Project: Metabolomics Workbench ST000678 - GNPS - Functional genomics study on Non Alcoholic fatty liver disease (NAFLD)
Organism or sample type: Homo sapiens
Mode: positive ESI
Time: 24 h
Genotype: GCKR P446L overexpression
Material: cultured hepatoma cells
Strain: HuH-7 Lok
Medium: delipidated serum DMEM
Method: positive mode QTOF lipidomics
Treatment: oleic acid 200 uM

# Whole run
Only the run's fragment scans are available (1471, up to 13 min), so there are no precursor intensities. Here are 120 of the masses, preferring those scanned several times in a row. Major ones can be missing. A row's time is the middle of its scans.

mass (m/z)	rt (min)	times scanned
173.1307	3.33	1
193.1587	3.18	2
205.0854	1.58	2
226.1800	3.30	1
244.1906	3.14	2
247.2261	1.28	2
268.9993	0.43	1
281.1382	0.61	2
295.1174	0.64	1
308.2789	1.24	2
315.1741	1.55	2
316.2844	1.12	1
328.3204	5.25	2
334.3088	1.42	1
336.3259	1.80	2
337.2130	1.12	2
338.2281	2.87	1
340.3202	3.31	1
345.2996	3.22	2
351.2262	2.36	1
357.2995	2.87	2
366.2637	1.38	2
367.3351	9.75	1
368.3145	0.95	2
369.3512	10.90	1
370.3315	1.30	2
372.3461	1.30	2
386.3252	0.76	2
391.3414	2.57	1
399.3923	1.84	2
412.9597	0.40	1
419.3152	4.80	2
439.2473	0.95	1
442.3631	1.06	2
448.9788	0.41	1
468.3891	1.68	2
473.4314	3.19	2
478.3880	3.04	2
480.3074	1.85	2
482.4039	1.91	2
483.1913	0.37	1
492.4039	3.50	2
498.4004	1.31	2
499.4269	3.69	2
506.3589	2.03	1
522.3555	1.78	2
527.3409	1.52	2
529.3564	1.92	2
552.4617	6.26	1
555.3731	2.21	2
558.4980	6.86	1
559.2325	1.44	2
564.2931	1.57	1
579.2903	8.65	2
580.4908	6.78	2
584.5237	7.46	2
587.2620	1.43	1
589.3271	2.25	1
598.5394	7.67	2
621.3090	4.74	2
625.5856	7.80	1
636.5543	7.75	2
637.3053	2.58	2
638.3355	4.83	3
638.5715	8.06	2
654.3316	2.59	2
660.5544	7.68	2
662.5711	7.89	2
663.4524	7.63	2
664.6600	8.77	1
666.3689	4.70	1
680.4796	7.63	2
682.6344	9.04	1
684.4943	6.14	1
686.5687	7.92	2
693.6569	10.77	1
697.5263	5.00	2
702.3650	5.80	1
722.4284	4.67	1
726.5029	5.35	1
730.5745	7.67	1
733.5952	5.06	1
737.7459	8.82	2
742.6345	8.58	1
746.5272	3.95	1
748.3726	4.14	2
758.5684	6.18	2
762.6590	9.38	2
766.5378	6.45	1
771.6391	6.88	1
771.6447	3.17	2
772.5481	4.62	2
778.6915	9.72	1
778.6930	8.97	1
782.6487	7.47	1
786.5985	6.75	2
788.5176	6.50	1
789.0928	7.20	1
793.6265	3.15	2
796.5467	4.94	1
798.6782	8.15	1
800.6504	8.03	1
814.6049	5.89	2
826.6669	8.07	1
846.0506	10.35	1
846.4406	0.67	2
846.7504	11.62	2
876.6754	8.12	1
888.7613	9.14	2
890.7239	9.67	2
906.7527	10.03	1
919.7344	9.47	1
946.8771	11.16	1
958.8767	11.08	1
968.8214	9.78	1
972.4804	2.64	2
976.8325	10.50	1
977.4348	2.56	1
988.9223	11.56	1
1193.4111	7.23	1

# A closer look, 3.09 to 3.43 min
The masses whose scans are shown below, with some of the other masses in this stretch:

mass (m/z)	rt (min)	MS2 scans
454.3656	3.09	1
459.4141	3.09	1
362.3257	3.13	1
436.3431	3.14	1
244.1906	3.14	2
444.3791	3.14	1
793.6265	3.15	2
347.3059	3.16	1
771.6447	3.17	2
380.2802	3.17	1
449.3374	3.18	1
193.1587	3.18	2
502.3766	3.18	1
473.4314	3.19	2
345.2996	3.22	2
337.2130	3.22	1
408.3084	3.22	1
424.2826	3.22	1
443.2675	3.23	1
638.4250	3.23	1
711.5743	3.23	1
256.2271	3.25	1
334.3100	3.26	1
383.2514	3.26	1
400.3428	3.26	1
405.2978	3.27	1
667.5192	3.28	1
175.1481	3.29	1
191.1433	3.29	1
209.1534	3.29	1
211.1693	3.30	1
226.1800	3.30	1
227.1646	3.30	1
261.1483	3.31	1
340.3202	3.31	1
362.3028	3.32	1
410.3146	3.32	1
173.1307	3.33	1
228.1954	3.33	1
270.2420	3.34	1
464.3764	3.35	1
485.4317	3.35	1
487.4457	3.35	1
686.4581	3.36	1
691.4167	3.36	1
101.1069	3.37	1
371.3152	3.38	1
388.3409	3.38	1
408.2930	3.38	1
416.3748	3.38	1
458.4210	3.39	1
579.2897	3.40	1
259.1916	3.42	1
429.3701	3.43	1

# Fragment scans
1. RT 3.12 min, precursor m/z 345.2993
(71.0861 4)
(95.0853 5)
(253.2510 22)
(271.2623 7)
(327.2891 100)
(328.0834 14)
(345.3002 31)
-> A weak lead: MG 17:0, C20H40O4, [M+H]+.
Peaks:
- 345.3002 = C20H41O4+ (precursor)
- 327.2891 = C20H39O3+ (H2O lost)
- 271.2623 = C17H35O2+ (C3H6O2 lost)
- 253.2510 = C17H33O+ (C3H8O3 lost)
- 95.0853 = C7H11+
- 71.0861 = C5H11+

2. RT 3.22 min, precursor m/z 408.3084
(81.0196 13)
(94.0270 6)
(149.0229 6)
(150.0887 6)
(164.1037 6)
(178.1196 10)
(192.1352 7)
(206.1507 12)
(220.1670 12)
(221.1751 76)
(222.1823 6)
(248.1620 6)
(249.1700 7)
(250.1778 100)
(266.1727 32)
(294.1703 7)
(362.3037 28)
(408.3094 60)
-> Ion formula probably C24H42NO4+. This scan alone may not settle the call.

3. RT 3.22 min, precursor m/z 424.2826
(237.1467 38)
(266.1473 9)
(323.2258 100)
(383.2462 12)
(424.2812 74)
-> Ranked ion formulas (unconfirmed): C27H38NO3+ 0.66. The first would be C27H37NO3 as [M+H]+.

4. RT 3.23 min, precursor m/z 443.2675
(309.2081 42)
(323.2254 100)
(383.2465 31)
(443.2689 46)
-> Mass differences fit C2H4O2 to 383.2465. Ranked ion formulas (unconfirmed): C29H35N2O2+ 0.29.

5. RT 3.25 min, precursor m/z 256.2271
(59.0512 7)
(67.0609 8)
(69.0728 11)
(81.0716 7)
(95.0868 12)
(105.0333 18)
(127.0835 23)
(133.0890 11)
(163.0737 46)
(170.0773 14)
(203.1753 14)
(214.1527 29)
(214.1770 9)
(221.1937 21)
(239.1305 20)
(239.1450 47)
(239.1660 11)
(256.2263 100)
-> Ion formula probably C15H30NO2+.

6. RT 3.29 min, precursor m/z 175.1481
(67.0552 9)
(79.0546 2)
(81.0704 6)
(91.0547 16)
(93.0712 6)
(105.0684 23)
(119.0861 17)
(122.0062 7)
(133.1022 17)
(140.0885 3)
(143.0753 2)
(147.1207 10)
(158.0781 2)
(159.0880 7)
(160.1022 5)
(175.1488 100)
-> Ion formula C13H19+; adduct and structure open. This ion alone may not settle the call.

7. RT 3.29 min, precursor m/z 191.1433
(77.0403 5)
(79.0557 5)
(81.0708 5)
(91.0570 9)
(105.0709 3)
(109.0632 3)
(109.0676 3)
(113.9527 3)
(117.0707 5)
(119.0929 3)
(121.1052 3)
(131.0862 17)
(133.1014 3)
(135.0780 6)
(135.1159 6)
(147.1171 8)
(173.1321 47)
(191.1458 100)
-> Mass differences fit H2O to 173.1321. Ranked ion formulas (unconfirmed): C13H19O+ 0.93. Under C13H19O+: peaks explained: 173.1321 C13H17+, 147.1171 C11H15+, 135.1159 C10H15+, 133.1014 C10H13+, 131.0862 C10H11+, 117.0707 C9H9+.

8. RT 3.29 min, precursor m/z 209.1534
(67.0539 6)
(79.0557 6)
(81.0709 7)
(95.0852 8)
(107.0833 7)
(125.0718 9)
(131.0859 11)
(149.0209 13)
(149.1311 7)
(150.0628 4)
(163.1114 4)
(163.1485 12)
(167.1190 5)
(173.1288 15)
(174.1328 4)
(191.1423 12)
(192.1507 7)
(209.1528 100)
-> Ion formula C13H21O2+; adduct and structure open. This ion alone may not settle the call.

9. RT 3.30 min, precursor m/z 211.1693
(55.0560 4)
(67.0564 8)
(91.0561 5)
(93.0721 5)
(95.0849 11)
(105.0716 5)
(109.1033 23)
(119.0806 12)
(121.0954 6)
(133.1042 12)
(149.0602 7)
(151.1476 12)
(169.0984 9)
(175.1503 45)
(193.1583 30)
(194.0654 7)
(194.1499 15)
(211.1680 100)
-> Ion formula C13H23O2+; adduct and structure open.

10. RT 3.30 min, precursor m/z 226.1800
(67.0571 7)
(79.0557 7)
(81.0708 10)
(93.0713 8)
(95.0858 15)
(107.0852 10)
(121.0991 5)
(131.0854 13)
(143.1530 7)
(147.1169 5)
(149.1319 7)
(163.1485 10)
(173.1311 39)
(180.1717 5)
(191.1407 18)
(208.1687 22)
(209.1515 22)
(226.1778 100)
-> Mass differences fit H2O to 208.1687. By mass alone: 163.1485 C12H19+, 149.1319 C11H17+, 107.0852 C8H11+, 95.0858 C7H11+, 81.0708 C6H9+.

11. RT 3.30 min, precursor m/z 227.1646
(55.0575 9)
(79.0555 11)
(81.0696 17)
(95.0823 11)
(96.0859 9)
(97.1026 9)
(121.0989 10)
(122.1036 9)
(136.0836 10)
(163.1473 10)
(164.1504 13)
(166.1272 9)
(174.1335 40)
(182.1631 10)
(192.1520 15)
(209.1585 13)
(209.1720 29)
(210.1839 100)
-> Ion formula probably C13H23O3+. This scan alone may not settle the call. Much of the strong signal is not assigned to this ion.

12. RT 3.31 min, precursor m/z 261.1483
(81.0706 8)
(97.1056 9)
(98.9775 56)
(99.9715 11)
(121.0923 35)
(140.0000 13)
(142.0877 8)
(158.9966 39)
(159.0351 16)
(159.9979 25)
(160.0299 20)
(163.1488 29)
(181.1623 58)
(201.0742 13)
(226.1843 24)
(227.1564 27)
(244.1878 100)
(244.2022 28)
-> By mass alone: 163.1488 C12H19+, 81.0706 C6H9+.

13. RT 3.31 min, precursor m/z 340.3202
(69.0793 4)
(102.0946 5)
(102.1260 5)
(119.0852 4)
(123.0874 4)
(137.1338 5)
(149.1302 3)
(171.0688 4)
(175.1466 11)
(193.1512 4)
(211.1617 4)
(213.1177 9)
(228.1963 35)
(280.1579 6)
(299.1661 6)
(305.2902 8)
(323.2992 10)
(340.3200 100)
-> Ion formula probably C21H42NO2+.

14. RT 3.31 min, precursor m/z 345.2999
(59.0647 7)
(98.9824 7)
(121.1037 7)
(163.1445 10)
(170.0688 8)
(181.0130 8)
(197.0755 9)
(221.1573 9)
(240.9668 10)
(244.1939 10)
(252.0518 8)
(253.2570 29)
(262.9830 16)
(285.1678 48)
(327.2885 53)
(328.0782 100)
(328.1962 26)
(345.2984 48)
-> C20H41O4+; most likely C20H40O4 as [M+H]+. No structure assigned.

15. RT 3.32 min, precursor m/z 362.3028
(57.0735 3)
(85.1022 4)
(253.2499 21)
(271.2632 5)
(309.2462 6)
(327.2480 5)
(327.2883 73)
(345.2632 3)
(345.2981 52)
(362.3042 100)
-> Ion formula probably C21H41NNaO2+. This ion alone may not settle the call.
Peaks:
- 362.3042 = C21H41NNaO2+ (precursor)
- 271.2632 = C17H35O2+ (C4H6NNa lost)

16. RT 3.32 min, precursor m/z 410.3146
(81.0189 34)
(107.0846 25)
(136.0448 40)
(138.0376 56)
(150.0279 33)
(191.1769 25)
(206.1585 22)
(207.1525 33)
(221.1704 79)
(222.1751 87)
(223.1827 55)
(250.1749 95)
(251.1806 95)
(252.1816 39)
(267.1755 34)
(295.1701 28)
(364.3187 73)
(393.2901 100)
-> Mass differences fit NH3 to 393.2901. By mass alone: 107.0846 C8H11+.

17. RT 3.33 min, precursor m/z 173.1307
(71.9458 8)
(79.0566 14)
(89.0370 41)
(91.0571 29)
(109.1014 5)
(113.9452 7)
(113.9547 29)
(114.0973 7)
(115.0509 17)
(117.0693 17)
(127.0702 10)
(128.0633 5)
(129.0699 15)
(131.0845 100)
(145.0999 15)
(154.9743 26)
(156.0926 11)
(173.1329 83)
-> Mass differences fit C2H4 to 145.0999, C3H6 to 131.0845, C4H8 to 117.0693. By mass alone: 129.0699 C10H9+, 117.0693 C9H9+.

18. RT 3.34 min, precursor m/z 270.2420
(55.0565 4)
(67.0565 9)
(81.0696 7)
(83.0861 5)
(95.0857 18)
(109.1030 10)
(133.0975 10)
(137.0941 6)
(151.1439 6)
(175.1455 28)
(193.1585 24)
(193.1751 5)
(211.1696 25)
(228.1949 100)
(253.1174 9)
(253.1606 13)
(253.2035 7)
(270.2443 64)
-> Ion formula C16H32NO2+; adduct and structure open. This scan alone may not settle the call.
Peaks:
- 270.2443 = C16H32NO2+ (precursor)
- 228.1949 = C13H26NO2+ (C3H6 lost)
- 211.1696 = C13H23O2+ (C3H9N lost)
- 193.1585 = C13H21O+
- 95.0857 = C7H11+ (C9H21NO2 lost)
- 83.0861 = C6H11+ (C10H21NO2 lost)
- 81.0696 = C6H9+ (C10H23NO2 lost)

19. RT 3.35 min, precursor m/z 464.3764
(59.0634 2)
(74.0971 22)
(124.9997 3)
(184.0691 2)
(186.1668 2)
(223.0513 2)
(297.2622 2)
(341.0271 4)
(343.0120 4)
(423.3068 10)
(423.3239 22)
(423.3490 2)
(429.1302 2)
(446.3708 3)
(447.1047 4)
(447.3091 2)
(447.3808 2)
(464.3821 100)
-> Reads as siloxane background ion. This scan alone may not settle the call.

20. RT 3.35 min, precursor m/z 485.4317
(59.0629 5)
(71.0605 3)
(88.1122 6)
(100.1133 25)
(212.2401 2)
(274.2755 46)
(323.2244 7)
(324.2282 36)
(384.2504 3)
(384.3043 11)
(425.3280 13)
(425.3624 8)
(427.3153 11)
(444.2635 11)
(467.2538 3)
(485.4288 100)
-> By mass alone: 88.1122 C5H14N+, 71.0605 C3H7N2+.

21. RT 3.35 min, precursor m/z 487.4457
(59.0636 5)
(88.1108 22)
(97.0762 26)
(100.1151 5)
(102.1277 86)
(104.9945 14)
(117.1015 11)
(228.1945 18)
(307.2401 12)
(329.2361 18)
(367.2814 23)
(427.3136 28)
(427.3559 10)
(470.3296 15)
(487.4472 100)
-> By mass alone: 117.1015 C5H13N2O+, 102.1277 C6H16N+, 97.0762 C5H9N2+.

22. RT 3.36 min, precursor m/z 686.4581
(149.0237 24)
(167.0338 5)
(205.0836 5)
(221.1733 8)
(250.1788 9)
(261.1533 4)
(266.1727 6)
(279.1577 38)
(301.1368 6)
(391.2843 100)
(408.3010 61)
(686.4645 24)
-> Ion formula probably C40H64NO8+. This ion alone may not settle the call.
Peaks:
- 686.4645 = C40H64NO8+ (precursor)
- 408.3010 = C28H40O2+•
- 391.2843 = C24H39O4+
- 279.1577 = C16H23O4+
- 250.1788 = C15H24NO2+
- 221.1733 = C11H25O4+
- 167.0338 = C8H7O4+
- 149.0237 = C8H5O3+

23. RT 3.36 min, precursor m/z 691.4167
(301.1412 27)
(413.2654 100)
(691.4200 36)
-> Ion formula C40H60NaO8+; adduct and structure open. This scan alone may not settle the call.

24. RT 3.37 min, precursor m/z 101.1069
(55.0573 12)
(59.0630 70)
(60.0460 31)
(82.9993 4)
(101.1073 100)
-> C5H13N2+; most likely C5H12N2 as [M+H]+. No structure assigned. Much of the strong signal is not assigned to this ion.

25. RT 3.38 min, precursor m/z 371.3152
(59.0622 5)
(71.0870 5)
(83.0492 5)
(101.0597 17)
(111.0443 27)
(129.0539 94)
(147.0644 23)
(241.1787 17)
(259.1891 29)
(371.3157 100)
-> Ion formula C22H43O4+; adduct and structure open. Likely class: Fatty Acyls.
Peaks:
- 371.3157 = C22H43O4+ (precursor)
- 259.1891 = C14H27O4+ (C8H16 lost)
- 241.1787 = C14H25O3+ (C8H18O lost)
- 147.0644 = C6H11O4+
- 129.0539 = C6H9O3+
- 111.0443 = C6H7O2+
- 101.0597 = C5H9O2+
- 83.0492 = C5H7O+

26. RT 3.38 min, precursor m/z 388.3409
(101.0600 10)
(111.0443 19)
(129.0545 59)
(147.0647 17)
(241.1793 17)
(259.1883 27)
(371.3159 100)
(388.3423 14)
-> Ion formula C22H46NO4+; adduct and structure open. Likely class: Fatty Acyls.
Peaks:
- 388.3423 = C22H46NO4+ (precursor)
- 371.3159 = C22H43O4+ (NH3 lost)
- 259.1883 = C14H27O4+ (C8H19N lost)
- 147.0647 = C6H11O4+
- 129.0545 = C6H9O3+
- 111.0443 = C6H7O2+
- 101.0600 = C5H9O2+

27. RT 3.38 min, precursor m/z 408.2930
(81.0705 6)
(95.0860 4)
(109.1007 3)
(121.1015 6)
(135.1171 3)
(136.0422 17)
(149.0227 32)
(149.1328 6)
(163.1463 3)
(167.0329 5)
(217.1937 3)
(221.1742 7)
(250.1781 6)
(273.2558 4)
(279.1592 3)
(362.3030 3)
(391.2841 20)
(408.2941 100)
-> C24H42NO2S+; most likely C24H41NO2S as [M+H]+. No structure assigned.

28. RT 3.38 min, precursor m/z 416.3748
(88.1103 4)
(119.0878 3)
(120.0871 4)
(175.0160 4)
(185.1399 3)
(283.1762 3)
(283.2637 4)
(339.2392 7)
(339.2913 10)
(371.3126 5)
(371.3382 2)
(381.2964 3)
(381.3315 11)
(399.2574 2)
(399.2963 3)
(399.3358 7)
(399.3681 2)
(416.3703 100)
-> Ion formula C24H50NO4+; adduct and structure open. This scan alone may not settle the call.

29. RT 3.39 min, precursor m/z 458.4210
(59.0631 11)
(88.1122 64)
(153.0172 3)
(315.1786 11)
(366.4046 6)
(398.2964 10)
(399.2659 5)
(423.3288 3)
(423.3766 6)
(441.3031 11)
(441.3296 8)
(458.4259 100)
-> By mass alone: 88.1122 C5H14N+. Ranked ion formulas (unconfirmed): C27H56NO4+ 0.10.

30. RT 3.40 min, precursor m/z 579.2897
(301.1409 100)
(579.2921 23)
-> Ion formula C32H44NaO8+; adduct and structure open. This scan alone may not settle the call.
Peaks:
- 579.2921 = C32H44NaO8+ (precursor)
- 301.1409 = C16H22NaO4+

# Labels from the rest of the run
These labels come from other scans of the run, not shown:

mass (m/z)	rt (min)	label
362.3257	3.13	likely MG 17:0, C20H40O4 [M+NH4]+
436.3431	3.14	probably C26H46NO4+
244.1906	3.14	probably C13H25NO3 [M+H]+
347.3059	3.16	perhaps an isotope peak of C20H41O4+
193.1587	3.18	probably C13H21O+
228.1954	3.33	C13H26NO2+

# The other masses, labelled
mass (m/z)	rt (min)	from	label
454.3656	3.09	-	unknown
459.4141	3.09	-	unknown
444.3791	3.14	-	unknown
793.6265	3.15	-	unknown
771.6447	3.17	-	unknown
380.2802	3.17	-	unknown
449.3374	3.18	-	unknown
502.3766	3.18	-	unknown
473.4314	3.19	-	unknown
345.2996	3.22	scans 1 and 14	tentatively MG 17:0, C20H40O4 [M+H]+
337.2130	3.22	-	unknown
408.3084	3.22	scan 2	tentatively C24H42NO4+
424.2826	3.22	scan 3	unknown
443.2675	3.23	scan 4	unknown
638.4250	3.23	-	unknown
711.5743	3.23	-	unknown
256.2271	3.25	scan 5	tentatively C15H30NO2+
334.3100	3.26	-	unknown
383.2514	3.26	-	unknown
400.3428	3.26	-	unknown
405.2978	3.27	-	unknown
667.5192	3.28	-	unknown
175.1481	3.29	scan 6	probably C13H19+
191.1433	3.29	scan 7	unknown
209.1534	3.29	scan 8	probably C13H21O2+
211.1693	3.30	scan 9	probably C13H23O2+
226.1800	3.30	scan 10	unknown
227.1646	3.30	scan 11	tentatively C13H23O3+ (the spectrum may be mixed)
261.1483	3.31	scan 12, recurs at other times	unknown (perhaps background, or a peak's tail)
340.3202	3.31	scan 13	tentatively C21H42NO2+
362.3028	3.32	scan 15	tentatively C21H41NNaO2+
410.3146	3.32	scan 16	unknown
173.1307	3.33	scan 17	unknown
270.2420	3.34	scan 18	probably C16H32NO2+
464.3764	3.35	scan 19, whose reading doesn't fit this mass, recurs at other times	unknown (perhaps background, or a peak's tail)
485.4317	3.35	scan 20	unknown
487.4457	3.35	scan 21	unknown
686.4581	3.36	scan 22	tentatively C40H64NO8+
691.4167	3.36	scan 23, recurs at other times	probably C40H60NaO8+ (perhaps background, or a peak's tail)
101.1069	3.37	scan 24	probably C5H12N2 [M+H]+ (the spectrum may be mixed)
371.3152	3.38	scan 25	C22H43O4+
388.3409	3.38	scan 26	C22H46NO4+
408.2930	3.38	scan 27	probably C24H41NO2S [M+H]+
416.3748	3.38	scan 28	probably C24H50NO4+
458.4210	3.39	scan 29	unknown
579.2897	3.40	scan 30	probably C32H44NaO8+
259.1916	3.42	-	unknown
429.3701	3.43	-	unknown